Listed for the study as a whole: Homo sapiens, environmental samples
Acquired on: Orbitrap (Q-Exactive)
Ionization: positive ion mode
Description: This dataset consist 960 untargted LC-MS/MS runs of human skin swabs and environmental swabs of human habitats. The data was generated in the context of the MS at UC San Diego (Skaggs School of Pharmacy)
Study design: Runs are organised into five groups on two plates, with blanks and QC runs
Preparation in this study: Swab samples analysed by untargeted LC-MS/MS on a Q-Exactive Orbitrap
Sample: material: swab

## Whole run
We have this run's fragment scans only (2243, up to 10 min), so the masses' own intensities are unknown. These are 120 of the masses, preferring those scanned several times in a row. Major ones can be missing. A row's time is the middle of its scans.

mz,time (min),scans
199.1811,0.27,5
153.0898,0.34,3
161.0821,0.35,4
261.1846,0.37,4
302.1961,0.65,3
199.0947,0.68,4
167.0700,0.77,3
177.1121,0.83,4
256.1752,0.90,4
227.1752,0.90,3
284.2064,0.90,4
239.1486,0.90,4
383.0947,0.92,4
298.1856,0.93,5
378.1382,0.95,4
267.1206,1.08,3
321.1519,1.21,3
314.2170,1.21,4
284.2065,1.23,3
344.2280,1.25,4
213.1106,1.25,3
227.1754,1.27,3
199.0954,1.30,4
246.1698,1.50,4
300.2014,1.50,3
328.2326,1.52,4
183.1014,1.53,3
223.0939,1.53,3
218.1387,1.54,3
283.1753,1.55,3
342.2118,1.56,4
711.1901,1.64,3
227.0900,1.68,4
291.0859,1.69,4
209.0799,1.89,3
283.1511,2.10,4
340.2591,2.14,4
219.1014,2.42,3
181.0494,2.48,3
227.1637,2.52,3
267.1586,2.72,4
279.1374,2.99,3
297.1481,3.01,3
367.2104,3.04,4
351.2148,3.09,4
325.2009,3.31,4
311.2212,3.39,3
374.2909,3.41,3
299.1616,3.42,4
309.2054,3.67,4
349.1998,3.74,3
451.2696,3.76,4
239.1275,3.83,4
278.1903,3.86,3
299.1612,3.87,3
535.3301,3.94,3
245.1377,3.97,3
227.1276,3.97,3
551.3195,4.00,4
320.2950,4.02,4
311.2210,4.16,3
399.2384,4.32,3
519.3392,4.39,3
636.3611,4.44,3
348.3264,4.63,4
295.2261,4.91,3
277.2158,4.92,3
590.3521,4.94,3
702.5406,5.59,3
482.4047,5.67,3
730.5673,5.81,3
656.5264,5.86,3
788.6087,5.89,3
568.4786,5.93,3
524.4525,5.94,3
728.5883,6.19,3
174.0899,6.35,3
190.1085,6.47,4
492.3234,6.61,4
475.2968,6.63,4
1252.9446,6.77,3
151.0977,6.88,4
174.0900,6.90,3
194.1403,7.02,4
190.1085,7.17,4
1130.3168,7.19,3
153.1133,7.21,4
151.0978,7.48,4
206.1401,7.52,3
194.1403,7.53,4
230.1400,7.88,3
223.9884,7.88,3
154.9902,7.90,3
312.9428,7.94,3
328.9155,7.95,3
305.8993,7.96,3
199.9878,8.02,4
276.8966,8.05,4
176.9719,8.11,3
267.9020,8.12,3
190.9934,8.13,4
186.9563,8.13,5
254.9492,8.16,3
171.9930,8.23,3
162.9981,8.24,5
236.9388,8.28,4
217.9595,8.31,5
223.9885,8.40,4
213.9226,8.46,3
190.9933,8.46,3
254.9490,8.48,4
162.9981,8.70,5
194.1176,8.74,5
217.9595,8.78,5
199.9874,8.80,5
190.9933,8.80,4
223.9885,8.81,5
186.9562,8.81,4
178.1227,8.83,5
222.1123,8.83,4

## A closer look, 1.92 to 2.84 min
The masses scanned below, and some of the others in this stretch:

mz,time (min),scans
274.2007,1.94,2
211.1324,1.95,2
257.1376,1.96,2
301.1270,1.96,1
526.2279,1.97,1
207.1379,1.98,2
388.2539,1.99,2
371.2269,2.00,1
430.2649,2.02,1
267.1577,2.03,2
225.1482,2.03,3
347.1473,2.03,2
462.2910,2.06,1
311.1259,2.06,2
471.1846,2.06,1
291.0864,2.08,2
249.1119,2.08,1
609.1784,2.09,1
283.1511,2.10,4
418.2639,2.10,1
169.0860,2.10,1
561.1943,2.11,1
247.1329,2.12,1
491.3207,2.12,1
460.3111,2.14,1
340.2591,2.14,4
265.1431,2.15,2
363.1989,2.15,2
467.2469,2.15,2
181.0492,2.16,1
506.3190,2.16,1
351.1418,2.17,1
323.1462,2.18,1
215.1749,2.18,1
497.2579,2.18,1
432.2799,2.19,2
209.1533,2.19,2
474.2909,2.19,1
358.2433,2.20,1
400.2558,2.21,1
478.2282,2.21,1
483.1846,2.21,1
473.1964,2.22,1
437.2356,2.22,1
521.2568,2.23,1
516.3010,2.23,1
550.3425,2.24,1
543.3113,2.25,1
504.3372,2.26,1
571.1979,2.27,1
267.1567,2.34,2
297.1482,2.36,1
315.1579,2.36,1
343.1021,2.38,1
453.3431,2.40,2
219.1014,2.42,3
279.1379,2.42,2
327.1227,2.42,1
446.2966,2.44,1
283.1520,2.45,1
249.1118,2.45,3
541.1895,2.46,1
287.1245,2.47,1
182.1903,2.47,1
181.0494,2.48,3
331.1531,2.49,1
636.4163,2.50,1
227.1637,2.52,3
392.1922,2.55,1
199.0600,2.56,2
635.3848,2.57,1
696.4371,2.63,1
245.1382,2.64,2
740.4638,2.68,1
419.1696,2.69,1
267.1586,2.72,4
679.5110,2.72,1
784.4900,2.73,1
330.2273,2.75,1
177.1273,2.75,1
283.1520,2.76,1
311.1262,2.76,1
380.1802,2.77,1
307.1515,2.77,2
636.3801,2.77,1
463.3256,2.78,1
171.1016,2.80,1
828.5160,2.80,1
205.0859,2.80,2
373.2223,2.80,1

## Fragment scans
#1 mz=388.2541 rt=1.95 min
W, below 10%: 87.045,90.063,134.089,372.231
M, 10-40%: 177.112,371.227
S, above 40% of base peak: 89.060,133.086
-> [M+NH4]+ of C16H34O9: Octaethylene glycol, OCCOCCOCCOCCOCCOCCOCCOCCO. Confidence 0.90. Class: Organooxygen compounds.
Chance of each structure for C16H34O9 [M+NH4]+: Octaethylene glycol, OCCOCCOCCOCCOCCOCCOCCOCCO (0.90) | something else (0.10)
Annotated peaks: 87.045 C4H7O2+ | 89.060 C4H9O2+ | 177.112 C8H17O4+ | 371.227 C16H35O9+ (loss of NH3)

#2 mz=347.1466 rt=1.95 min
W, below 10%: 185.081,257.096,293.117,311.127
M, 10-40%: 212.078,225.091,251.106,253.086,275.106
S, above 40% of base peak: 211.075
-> Tentatively Oc1ccc2cc1-c1cc(ccc1O)CC(O)C(O)CC(O)C(O)C2 or a related isomer (C19H22O6, [M+H]+). Confidence 0.51.
Chance of each structure for C19H22O6 [M+H]+: Oc1ccc2cc1-c1cc(ccc1O)CC(O)C(O)CC(O)C(O)C2 (0.35) | Oc1ccc2cc1-c1cc(ccc1O)CC(O)C(O)C(O)CC(O)C2 (0.11) | something else (0.54)
Annotated peaks: 185.081 C9H13O4+ | 211.075 C14H11O2+ | 225.091 C15H13O2+ | 251.106 C17H15O2+ | 253.086 C16H13O3+ | 257.096 C19H13O+ | 275.106 C19H15O2+ | 293.117 C19H17O3+ (loss of 3 H2O) | 311.127 C19H19O4+ (loss of 2 H2O)

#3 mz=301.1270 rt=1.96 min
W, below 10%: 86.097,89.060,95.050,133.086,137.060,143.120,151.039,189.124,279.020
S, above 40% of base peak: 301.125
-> Fragments with one fitting formula: 95.050 C6H7O+, 89.060 C4H9O2+, 86.097 C5H12N+. Often a marker: 89.060 (polyethylene glycol unit), 86.097 (leucine or isoleucine immonium); isomers are possible.

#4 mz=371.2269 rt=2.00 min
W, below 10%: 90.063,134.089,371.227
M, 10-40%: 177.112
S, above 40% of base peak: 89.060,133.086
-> Comes out with scan 1, and the two masses fit one molecule, C16H34O9, as [M+NH4]+ there and [M+H]+ here. The ion is then C16H35O9+.
Annotated peaks: 89.060 C4H9O2+ | 177.112 C8H17O4+ | 371.227 C16H35O9+ precursor

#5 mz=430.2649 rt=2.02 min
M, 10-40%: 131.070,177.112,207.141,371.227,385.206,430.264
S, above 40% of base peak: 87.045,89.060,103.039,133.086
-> Ion C18H40NO10+, likely [M+NH4]+ of C18H36O10; structure open. Confidence 0.91.
Chance of each structure for C18H36O10 [M+NH4]+: CCOC(=O)COCCOCCOCCOCCOCCOCCOCCO (0.35) | COC(=O)CCOCCOCCOCCOCCOCCOCCOCCO (0.13) | something else (0.52)
Annotated peaks: 87.045 C4H7O2+ | 89.060 C4H9O2+ | 103.039 C4H7O3+ | 131.070 C6H11O3+ | 177.112 C8H17O4+ | 371.227 C16H35O9+ (loss of C2H5NO) | 385.206 C16H33O10+ (loss of C2H7N) | 430.264 C18H40NO10+ precursor

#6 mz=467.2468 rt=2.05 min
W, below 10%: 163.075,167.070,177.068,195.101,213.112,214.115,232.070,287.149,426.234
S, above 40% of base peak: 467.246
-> Ion C19H40NaO11+, likely [M+Na]+ of C19H40O11; structure open. Confidence 0.91. Class: Glycerolipids. Another ion of the same compound would help confirm this.
Annotated peaks: 163.075 C10H11O2+ | 167.070 C9H11O3+ | 195.101 C11H15O3+ | 213.112 C11H17O4+ | 467.246 C19H40NaO11+ precursor

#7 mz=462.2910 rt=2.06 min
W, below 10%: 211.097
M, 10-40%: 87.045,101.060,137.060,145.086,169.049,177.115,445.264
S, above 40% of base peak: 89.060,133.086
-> Ion C19H44NO11+, likely [M+NH4]+ of C19H40O11; structure open. Confidence 0.98. Class: Glycerolipids.
Annotated peaks: 87.045 C4H7O2+ | 89.060 C4H9O2+ | 101.060 C5H9O2+ | 137.060 C8H9O2+ | 145.086 C7H13O3+ | 169.049 C8H9O4+ | 177.115 C11H15NO+• | 211.097 C11H15O4+ | 445.264 C19H41O11+ (loss of NH3)

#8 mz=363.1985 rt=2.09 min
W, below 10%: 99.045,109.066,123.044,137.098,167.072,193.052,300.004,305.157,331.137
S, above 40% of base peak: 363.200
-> Best ion formula, uncertain: C15H32NaO8+. Another ion of the same compound would help confirm this.

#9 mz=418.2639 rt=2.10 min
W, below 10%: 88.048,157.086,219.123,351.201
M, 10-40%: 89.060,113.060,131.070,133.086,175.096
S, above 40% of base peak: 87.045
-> Tentatively COC(O)COCCOCCOCCOCCOCCOCCOCCO or a related isomer (C17H36O10, [M+NH4]+). Confidence 0.51.
Chance of each structure for C17H36O10 [M+NH4]+: COC(O)COCCOCCOCCOCCOCCOCCOCCO (0.17) | something else (0.83)
Annotated peaks: 87.045 C4H7O2+ | 89.060 C4H9O2+ | 113.060 C6H9O2+ | 131.070 C6H11O3+ | 157.086 C8H13O3+ | 175.096 C8H15O4+ | 219.123 C10H19O5+ | 351.201 C16H31O8+

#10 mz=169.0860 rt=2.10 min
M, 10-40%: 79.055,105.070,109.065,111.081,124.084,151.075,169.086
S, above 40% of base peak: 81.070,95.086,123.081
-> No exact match. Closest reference: Terrein, CCCC1CC(=O)C(=O)C1=O ([M+H]+ 155.0703), shifted by +14.0157 (+CH2). Formula C9H12O3, [M+H]+. The scaffold is a hypothesis.
Annotated peaks: 79.055 C6H7+ (loss of C3H6O3) | 81.070 C6H9+ (loss of C3H4O3) | 95.086 C7H11+ (loss of C2H2O3) | 105.070 C8H9+ (loss of CH2O2 + H2O) | 109.065 C7H9O+ (loss of C2H4O2) | 111.081 C7H11O+ (loss of C2H2O2) | 123.081 C8H11O+ (loss of CH2O2) | 151.075 C9H11O2+ (loss of H2O) | 169.086 C9H13O3+ precursor

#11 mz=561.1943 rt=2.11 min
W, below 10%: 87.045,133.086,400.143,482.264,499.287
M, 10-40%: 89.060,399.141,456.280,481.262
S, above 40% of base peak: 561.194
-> Ion C26H34NaO12+, likely [M+Na]+ of C26H34O12; structure open.

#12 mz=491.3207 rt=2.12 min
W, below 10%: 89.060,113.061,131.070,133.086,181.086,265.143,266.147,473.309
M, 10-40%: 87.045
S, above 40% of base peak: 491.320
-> Ion C24H44N4NaO5+, likely [M+Na]+ of C24H44N4O5; structure open. Another ion of the same compound would help confirm this. Confidence 0.73.
Annotated peaks: 87.045 C4H7O2+ | 131.070 C6H11O3+ | 181.086 C10H13O3+ | 266.147 C11H21N3NaO3+ | 473.309 C24H42N4NaO4+ (loss of H2O) | 491.320 C24H44N4NaO5+ precursor

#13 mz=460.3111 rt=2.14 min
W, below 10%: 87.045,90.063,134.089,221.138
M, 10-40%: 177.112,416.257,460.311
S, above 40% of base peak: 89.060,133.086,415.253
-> [M+NH4]+ of C20H42O10; best candidate, uncertain: PEG-10EO, CCOCCOCCOCCOCCOCCOCCOCCOCCOCCO. Confidence 0.55. Class: Organooxygen compounds.
Chance of each structure for C20H42O10 [M+NH4]+: PEG-10EO, CCOCCOCCOCCOCCOCCOCCOCCOCCOCCO (0.55) | something else (0.45)
Annotated peaks: 87.045 C4H7O2+ | 89.060 C4H9O2+ | 177.112 C8H17O4+ | 221.138 C10H21O5+ | 415.253 C18H39O10+ (loss of C2H7N) | 460.311 C20H46NO10+ precursor

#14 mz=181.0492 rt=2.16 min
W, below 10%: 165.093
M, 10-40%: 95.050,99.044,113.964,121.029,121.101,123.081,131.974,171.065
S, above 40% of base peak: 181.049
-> The ion is C9H9O4+. Possibly formed in the source.

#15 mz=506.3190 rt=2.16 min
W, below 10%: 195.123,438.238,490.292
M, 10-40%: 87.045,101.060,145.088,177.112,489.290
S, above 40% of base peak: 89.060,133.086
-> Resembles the [M+NH4]+ spectrum of dodecaethylene glycol (OCCOCCOCCOCCOCCOCCOCCOCCOCCOCCOCCOCCO, m/z 564.3590); the precursor differs by -C3H6O. Formula C21H44O12, [M+NH4]+. The scaffold is a hypothesis.
Annotated peaks: 87.045 C4H7O2+ | 89.060 C4H9O2+ | 177.112 C8H17O4+ | 489.290 C21H45O12+ (loss of NH3)

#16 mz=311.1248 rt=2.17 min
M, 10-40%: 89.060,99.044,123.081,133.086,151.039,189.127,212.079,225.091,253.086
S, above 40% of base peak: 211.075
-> This mass peaks at the same time as that of scan 2, and the two masses fit one molecule, C19H22O6, as [M+H]+ there and [M+H-2H2O]+ here. Without that clue: Ranked ion formulas (unconfirmed): C17H20NaO4+ 0.08. Fragments with one fitting formula: 123.081 C8H11O+, 99.044 C5H7O2+, 89.060 C4H9O2+. Often a marker: 89.060 (polyethylene glycol unit); isomers are possible.

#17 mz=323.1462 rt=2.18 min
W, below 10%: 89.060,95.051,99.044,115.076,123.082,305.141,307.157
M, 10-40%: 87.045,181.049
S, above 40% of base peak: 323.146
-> Fragments with one fitting formula: 115.076 C6H11O2+, 99.044 C5H7O2+, 89.060 C4H9O2+, 87.045 C4H7O2+. Often a marker: 89.060 (polyethylene glycol unit); isomers are possible.

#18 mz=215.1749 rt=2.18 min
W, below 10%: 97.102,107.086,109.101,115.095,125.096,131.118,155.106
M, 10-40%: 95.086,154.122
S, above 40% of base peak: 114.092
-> Ion C11H23N2O2+, likely [M+H]+ of C11H22N2O2; structure open. Confidence 0.93.
Annotated peaks: 95.086 C7H11+ | 97.102 C7H13+ | 107.086 C8H11+ | 109.101 C8H13+ | 114.092 C6H12NO+ | 125.096 C8H13O+ (loss of C3H10N2O) | 131.118 C6H15N2O+ (loss of C5H8O) | 154.122 C9H16NO+ (loss of C2H7NO) | 155.106 C9H15O2+ (loss of C2H8N2)

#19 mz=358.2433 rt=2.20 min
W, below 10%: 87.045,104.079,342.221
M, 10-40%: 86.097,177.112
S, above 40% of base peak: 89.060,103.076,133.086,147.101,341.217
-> [M+NH4]+ of C15H32O8, probably COCCOCCOCCOCCOCCOCCOCCO. Confidence 0.75. Class: Organooxygen compounds.
Chance of each structure for C15H32O8 [M+NH4]+: COCCOCCOCCOCCOCCOCCOCCO (0.75) | something else (0.25)
Annotated peaks: 87.045 C4H7O2+ | 89.060 C4H9O2+ | 103.076 C5H11O2+ | 147.101 C7H15O3+ | 177.112 C8H17O4+ | 341.217 C15H33O8+ (loss of NH3)

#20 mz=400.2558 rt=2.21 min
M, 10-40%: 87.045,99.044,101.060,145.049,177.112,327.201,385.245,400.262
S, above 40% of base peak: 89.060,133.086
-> Ion C17H38NO9+, likely [M+NH4]+ of C17H34O9; structure open. Confidence 0.82.
Chance of each structure for C17H34O9 [M+NH4]+: CCOC(=O)CCOCCOCCOCCOCCOCCOCCO (0.24) | OCCOCCOCCOCCOCCOCCOCCOCC1CO1 (0.11) | something else (0.65)
Annotated peaks: 87.045 C4H7O2+ | 89.060 C4H9O2+ | 99.044 C5H7O2+ | 101.060 C5H9O2+ | 145.049 C6H9O4+ | 177.112 C8H17O4+ | 327.201 C14H31O8+ (loss of C3H7NO)

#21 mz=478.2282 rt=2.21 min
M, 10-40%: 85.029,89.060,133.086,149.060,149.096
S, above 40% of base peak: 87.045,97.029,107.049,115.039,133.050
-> Tentatively CC(CCc1ccc(O)cc1)OC1OC(COC2OCC(O)(CO)C2O)C(O)C(O)C1O or a related isomer (C21H32O11, [M+NH4]+). Confidence 0.63. Class: Fatty Acyls.
Annotated peaks: 85.029 C4H5O2+ | 87.045 C4H7O2+ | 89.060 C4H9O2+ | 97.029 C5H5O2+ | 107.049 C7H7O+ | 115.039 C5H7O3+ | 133.050 C5H9O4+ | 149.060 C9H9O2+ | 149.096 C10H13O+

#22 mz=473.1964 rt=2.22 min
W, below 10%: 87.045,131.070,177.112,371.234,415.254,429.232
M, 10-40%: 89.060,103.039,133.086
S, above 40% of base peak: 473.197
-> Ranked ion formulas (unconfirmed): C17H33N2O13+ 0.24. Fragments with one fitting formula: 131.070 C6H11O3+, 103.039 C4H7O3+, 89.060 C4H9O2+, 87.045 C4H7O2+. Often a marker: 89.060 (polyethylene glycol unit); isomers are possible.

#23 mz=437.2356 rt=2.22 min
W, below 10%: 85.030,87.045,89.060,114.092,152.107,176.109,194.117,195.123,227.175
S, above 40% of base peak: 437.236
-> Fragments with one fitting formula: 152.107 C9H14NO+, 114.092 C6H12NO+, 89.060 C4H9O2+, 87.045 C4H7O2+. Often a marker: 89.060 (polyethylene glycol unit); isomers are possible.

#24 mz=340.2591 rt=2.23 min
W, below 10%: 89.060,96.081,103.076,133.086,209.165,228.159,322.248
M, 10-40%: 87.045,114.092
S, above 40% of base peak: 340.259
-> Ion C18H34N3O3+, likely [M+H]+ of C18H33N3O3; structure open. Confidence 0.81.
Chance of each structure: O=C1CCCCCNC(=O)CCCCCNC(=O)CCCCCN1 as [M+H]+ (0.37) | 6-[6-(6-aminohexanoylamino)hexanoylamino]hexanoic acid, NCCCCCC(=O)NCCCCCC(=O)NCCCCCC(=O)O as [M+H-H2O]+ (0.08) | something else (0.55)
Annotated peaks: 87.045 C4H7O2+ | 96.081 C6H10N+ | 103.076 C5H11O2+ | 114.092 C6H12NO+ | 209.165 C12H21N2O+ | 228.159 C12H22NO3+ | 322.248 C18H32N3O2+ (loss of H2O) | 340.259 C18H34N3O3+ precursor

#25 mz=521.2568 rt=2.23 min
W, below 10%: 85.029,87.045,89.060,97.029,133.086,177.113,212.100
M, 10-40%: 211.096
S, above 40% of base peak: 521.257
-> Ion C22H42NaO12+, likely [M+Na]+ of C22H42O12; structure open. Another ion of the same compound would help confirm this. Confidence 0.76.
Annotated peaks: 85.029 C4H5O2+ | 87.045 C4H7O2+ | 89.060 C4H9O2+ | 97.029 C5H5O2+ | 177.113 C8H17O4+ | 211.096 C11H15O4+ | 521.257 C22H42NaO12+ precursor

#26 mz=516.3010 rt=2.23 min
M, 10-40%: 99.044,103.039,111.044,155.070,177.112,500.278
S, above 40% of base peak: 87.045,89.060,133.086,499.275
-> Appears at about the same time as scan 25, and the two masses fit one molecule, C22H42O12, as [M+Na]+ there and [M+NH4]+ here. That would make the ion C22H46NO12+.
Chance of each structure for C22H42O12 [M+NH4]+: OCCOCCOCCOCCOC1COC2C(OCCOCCOCCOCCO)COC12 (0.28) | O=C(CCCCC(=O)OCCOCCOCCOCCO)OCCOCCOCCOCCO (0.06) | OCCOCCOCCOCCOCCOC1COC2C(OCCOCCOCCO)COC12 (in silico) (0.03) | something else (0.63)
Annotated peaks: 87.045 C4H7O2+ | 89.060 C4H9O2+ | 99.044 C5H7O2+ | 103.039 C4H7O3+ | 111.044 C6H7O2+ | 155.070 C8H11O3+ | 177.112 C8H17O4+ | 499.275 C22H43O12+ (loss of NH3)

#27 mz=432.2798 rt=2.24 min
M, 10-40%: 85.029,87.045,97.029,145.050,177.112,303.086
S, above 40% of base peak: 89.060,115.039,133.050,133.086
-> [M+NH4]+ of C18H38O10; best candidate, uncertain: Nonaethylene glycol, OCCOCCOCCOCCOCCOCCOCCOCCOCCO. Confidence 0.69. Class: Organooxygen compounds.
Chance of each structure for C18H38O10 [M+NH4]+: Nonaethylene glycol, OCCOCCOCCOCCOCCOCCOCCOCCOCCO (0.69) | something else (0.31)
Annotated peaks: 85.029 C4H5O2+ | 87.045 C4H7O2+ | 89.060 C4H9O2+ | 97.029 C5H5O2+ | 115.039 C5H7O3+ | 133.050 C5H9O4+ | 145.050 C6H9O4+ | 177.112 C8H17O4+

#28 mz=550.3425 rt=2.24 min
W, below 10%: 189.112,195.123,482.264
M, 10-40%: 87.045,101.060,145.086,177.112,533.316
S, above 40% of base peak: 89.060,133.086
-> Tentatively OCCOCCOCCOCC(COCCOCCO)(COCCOCCO)COCCOCCO or a related isomer (C23H48O13, [M+NH4]+). Confidence 0.51.
Annotated peaks: 87.045 C4H7O2+ | 89.060 C4H9O2+ | 101.060 C5H9O2+ | 145.086 C7H13O3+ | 177.112 C8H17O4+ | 189.112 C9H17O4+ | 195.123 C8H19O5+ | 533.316 C23H49O13+ (loss of NH3)

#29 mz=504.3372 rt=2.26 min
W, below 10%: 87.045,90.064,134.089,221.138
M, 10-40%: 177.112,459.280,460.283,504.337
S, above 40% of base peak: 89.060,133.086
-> [M+NH4]+ of C22H46O11; best candidate, uncertain: CCOCCOCCOCCOCCOCCOCCOCCOCCOCCOCCO. Confidence 0.64. Class: Organooxygen compounds.
Chance of each structure for C22H46O11 [M+NH4]+: CCOCCOCCOCCOCCOCCOCCOCCOCCOCCOCCO (0.64) | OCCOCCOCCOCCOCCCCOCCOCCOCCOCCOCCO (0.03) | something else (0.33)
Annotated peaks: 87.045 C4H7O2+ | 89.060 C4H9O2+ | 177.112 C8H17O4+ | 221.138 C10H21O5+ | 459.280 C20H43O11+ (loss of C2H7N) | 504.337 C22H50NO11+ precursor

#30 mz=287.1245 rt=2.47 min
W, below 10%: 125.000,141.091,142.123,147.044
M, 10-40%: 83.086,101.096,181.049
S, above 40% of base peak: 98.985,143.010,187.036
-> Best ion formula, uncertain: C15H20NaO4+. This spectrum alone may not be enough to confirm it. Confidence 0.59.
Annotated peaks: 83.086 C6H11+ | 101.096 C6H13O+ | 141.091 C8H13O2+ | 143.010 C7H4NaO2+ | 147.044 C9H7O2+ | 181.049 C9H9O4+ | 187.036 C9H8NaO3+

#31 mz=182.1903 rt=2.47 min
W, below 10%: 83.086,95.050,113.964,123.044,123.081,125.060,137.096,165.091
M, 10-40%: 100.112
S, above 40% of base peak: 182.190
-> The ion is C12H24N+.

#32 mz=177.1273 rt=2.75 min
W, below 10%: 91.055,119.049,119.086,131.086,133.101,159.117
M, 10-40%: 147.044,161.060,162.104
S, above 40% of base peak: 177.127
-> The ion is C12H17O+. Confidence 1.00.
Annotated peaks: 91.055 C7H7+ (loss of C5H10O) | 119.049 C8H7O+ (loss of C4H10) | 119.086 C9H11+ (loss of C3H6O) | 131.086 C10H11+ (loss of C2H6O) | 159.117 C12H15+ (loss of H2O) | 162.104 C11H14O+• | 177.127 C12H17O+ precursor

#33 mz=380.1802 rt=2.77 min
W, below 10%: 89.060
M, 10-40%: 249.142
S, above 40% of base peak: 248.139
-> [M+H]+ of C18H25N3O6, probably CCCCCC(=O)Cc1cnc2ccn(C3OC(CO)C(O)C3O)c(=O)n12. Confidence 0.76. Class: Pyrimidine nucleosides.
Chance of each structure for C18H25N3O6 [M+H]+: CCCCCC(=O)Cc1cnc2ccn(C3OC(CO)C(O)C3O)c(=O)n12 (0.76) | something else (0.24)
Annotated peaks: 89.060 C4H9O2+ | 248.139 C13H18N3O2+

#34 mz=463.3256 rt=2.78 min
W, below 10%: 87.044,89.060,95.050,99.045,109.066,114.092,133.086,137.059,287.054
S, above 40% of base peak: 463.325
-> Best ion formula, uncertain: C24H47O8+.

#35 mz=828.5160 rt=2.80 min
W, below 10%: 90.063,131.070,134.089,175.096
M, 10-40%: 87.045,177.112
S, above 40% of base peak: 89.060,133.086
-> [M+NH4]+ of C36H74O19, probably OCCOCCOCCOCCOCCOCCOCCOCCOCCOCCOCCOCCOCCOCCOCCOCCOCCOCCO. Confidence 0.70. Class: Organooxygen compounds.
Chance of each structure for C36H74O19 [M+NH4]+: OCCOCCOCCOCCOCCOCCOCCOCCOCCOCCOCCOCCOCCOCCOCCOCCOCCOCCO (0.70) | something else (0.30)
Annotated peaks: 87.045 C4H7O2+ | 89.060 C4H9O2+ | 131.070 C6H11O3+ | 175.096 C8H15O4+ | 177.112 C8H17O4+

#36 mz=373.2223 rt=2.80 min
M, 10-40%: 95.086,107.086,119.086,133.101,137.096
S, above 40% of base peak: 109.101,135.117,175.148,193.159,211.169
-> Ion C19H33O7+, likely [M+H]+ of C19H32O7; structure open. Confidence 0.95. Class: Fatty Acyls.
Chance of each structure for C19H32O7 [M+H]+: CC1=CC(=O)CC(C)(C)C1CCC(C)OC1OC(CO)C(O)C(O)C1O (0.12) | something else (0.88)
Annotated peaks: 95.086 C7H11+ | 107.086 C8H11+ | 109.101 C8H13+ | 119.086 C9H11+ | 135.117 C10H15+ | 137.096 C9H13O+ | 175.148 C13H19+ | 193.159 C13H21O+ | 211.169 C13H23O2+

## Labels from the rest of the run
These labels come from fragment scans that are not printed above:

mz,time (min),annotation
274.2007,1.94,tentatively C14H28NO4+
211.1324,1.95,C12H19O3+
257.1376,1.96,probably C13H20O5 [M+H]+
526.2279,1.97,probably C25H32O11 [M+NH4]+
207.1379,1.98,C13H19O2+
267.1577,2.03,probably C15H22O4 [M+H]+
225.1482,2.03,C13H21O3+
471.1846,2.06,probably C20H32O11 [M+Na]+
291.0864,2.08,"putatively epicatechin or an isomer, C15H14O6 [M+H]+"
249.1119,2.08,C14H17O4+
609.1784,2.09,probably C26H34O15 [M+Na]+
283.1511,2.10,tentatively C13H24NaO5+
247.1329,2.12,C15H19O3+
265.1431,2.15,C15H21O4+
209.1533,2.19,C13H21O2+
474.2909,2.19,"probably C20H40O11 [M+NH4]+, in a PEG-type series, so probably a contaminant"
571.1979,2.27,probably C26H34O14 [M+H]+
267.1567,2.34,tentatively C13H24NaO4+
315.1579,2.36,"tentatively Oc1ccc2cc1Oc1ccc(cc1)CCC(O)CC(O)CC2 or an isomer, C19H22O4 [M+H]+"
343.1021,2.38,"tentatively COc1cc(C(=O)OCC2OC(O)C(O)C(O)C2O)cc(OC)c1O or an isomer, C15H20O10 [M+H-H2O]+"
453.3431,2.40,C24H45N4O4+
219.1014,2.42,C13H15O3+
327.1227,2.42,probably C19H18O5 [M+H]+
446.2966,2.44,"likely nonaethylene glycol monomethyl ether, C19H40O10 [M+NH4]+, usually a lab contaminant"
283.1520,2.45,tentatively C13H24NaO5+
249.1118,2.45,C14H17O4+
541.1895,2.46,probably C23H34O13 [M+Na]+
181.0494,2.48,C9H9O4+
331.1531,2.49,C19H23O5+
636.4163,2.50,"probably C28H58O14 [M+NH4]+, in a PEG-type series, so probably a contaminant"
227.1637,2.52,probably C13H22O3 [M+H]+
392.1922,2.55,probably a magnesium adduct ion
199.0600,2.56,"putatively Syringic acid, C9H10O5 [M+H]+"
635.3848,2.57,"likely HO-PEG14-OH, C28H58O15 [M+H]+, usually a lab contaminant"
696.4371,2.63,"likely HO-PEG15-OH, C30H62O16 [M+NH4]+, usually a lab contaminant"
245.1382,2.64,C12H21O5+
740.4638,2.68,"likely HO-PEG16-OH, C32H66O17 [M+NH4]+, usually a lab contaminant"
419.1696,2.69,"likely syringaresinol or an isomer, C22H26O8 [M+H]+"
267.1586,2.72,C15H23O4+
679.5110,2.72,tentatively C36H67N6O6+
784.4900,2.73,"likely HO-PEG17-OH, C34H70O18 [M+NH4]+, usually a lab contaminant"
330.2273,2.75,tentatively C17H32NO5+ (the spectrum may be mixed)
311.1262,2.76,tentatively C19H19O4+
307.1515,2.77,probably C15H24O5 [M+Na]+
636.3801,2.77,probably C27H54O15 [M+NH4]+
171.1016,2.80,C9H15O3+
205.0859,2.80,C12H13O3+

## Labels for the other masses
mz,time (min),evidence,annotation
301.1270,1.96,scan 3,unassigned
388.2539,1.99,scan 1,"Octaethylene glycol, C16H34O9 [M+NH4]+, usually a lab contaminant"
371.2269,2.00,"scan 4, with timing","probably [M+H]+ of the molecule that gives 388.2539 (Octaethylene glycol), usually a lab contaminant"
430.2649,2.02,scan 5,"probably C18H36O10 [M+NH4]+, in a PEG-type series, so probably a contaminant"
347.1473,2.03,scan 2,"tentatively Oc1ccc2cc1-c1cc(ccc1O)CC(O)C(O)CC(O)C(O)C2 or an isomer, C19H22O6 [M+H]+"
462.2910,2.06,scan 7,probably C19H40O11 [M+NH4]+
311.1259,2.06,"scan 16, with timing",probably [M+H-2H2O]+ of the molecule that gives 347.1473 (tentatively Oc1ccc2cc1-c1cc(ccc1O)CC(O)C(O)CC(O)C(O)C2 or an isomer)
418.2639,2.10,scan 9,"tentatively COC(O)COCCOCCOCCOCCOCCOCCOCCO or an isomer, C17H36O10 [M+NH4]+, usually a lab contaminant"
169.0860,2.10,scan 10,probably C9H12O3 [M+H]+
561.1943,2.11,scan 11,probably C26H34O12 [M+Na]+
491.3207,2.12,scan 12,probably C24H44N4O5 [M+Na]+
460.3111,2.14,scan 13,"tentatively PEG-10EO, C20H42O10 [M+NH4]+, usually a lab contaminant"
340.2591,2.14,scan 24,probably C18H33N3O3 [M+H]+
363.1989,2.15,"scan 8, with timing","probably [M+Na]+ of the molecule that gives 358.2433 (likely COCCOCCOCCOCCOCCOCCOCCO), usually a lab contaminant"
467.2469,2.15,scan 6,probably C19H40O11 [M+Na]+
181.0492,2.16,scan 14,probably C9H9O4+
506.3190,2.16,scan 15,probably C21H44O12 [M+NH4]+
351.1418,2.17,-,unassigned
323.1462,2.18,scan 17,unassigned
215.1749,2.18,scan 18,probably C11H22N2O2 [M+H]+
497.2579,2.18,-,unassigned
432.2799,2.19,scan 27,"tentatively Nonaethylene glycol, C18H38O10 [M+NH4]+, usually a lab contaminant"
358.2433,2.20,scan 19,"likely COCCOCCOCCOCCOCCOCCOCCO, C15H32O8 [M+NH4]+, usually a lab contaminant"
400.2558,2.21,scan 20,probably C17H34O9 [M+NH4]+
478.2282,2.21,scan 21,"tentatively CC(CCc1ccc(O)cc1)OC1OC(COC2OCC(O)(CO)C2O)C(O)C(O)C1O or an isomer, C21H32O11 [M+NH4]+"
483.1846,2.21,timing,probably [M+Na]+ of the molecule that gives 478.2282 (C21H32O11)
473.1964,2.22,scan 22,unassigned
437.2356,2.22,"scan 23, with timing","probably [M+Na]+ of the molecule that gives 432.2799 (tentatively Nonaethylene glycol), usually a lab contaminant"
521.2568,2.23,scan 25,probably C22H42O12 [M+Na]+
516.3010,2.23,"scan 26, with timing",probably [M+NH4]+ of the molecule that gives 521.2568 (C22H42O12)
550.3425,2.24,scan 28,"tentatively OCCOCCOCCOCC(COCCOCCO)(COCCOCCO)COCCOCCO or an isomer, C23H48O13 [M+NH4]+, usually a lab contaminant"
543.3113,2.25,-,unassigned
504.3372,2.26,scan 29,"tentatively CCOCCOCCOCCOCCOCCOCCOCCOCCOCCOCCO, C22H46O11 [M+NH4]+, usually a lab contaminant"
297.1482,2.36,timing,probably [M+H-H2O]+ of the molecule that gives 315.1579 (tentatively Oc1ccc2cc1Oc1ccc(cc1)CCC(O)CC(O)CC2 or an isomer)
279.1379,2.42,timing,probably [M+H-2H2O]+ of the molecule that gives 315.1579 (tentatively Oc1ccc2cc1Oc1ccc(cc1)CCC(O)CC(O)CC2 or an isomer)
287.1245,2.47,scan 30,tentatively C15H20NaO4+
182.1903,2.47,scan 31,probably C12H24N+
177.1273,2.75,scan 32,C12H17O+
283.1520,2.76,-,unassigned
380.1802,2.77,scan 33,"likely CCCCCC(=O)Cc1cnc2ccn(C3OC(CO)C(O)C3O)c(=O)n12, C18H25N3O6 [M+H]+"
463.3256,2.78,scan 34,tentatively C24H47O8+
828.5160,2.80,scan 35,"likely OCCOCCOCCOCCOCCOCCOCCOCCOCCOCCOCCOCCOCCOCCOCCOCCOCCOCCO, C36H74O19 [M+NH4]+, usually a lab contaminant"
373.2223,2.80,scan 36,probably C19H32O7 [M+H]+

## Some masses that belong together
- At 1.99 min, 2 masses probably come from one molecule, Octaethylene glycol (C16H34O9), usually a lab contaminant: 388.2539 [M+NH4]+ and 371.2269 [M+H]+.
- At 2.03 min, 2 masses probably come from one molecule, tentatively Oc1ccc2cc1-c1cc(ccc1O)CC(O)C(O)CC(O)C(O)C2 or an isomer (C19H22O6): 347.1473 [M+H]+ and 311.1259 [M+H-2H2O]+.
- At 2.19 min, 2 masses probably come from one molecule, tentatively Nonaethylene glycol (C18H38O10), usually a lab contaminant: 432.2799 [M+NH4]+ and 437.2356 [M+Na]+.
- At 2.20 min, 2 masses probably come from one molecule, likely COCCOCCOCCOCCOCCOCCOCCO (C15H32O8), usually a lab contaminant: 358.2433 [M+NH4]+ and 363.1989 [M+Na]+.
- At 2.21 min, 2 masses probably come from one molecule, tentatively CC(CCc1ccc(O)cc1)OC1OC(COC2OCC(O)(CO)C2O)C(O)C(O)C1O or an isomer (C21H32O11): 478.2282 [M+NH4]+ and 483.1846 [M+Na]+.
- At 2.23 min, 2 masses probably come from one molecule, C22H42O12: 521.2568 [M+Na]+ and 516.3010 [M+NH4]+.
- At 2.36 min, 3 masses probably come from one molecule, tentatively Oc1ccc2cc1Oc1ccc(cc1)CCC(O)CC(O)CC2 or an isomer (C19H22O4): 315.1579 [M+H]+, 297.1482 [M+H-H2O]+ and 279.1379 [M+H-2H2O]+.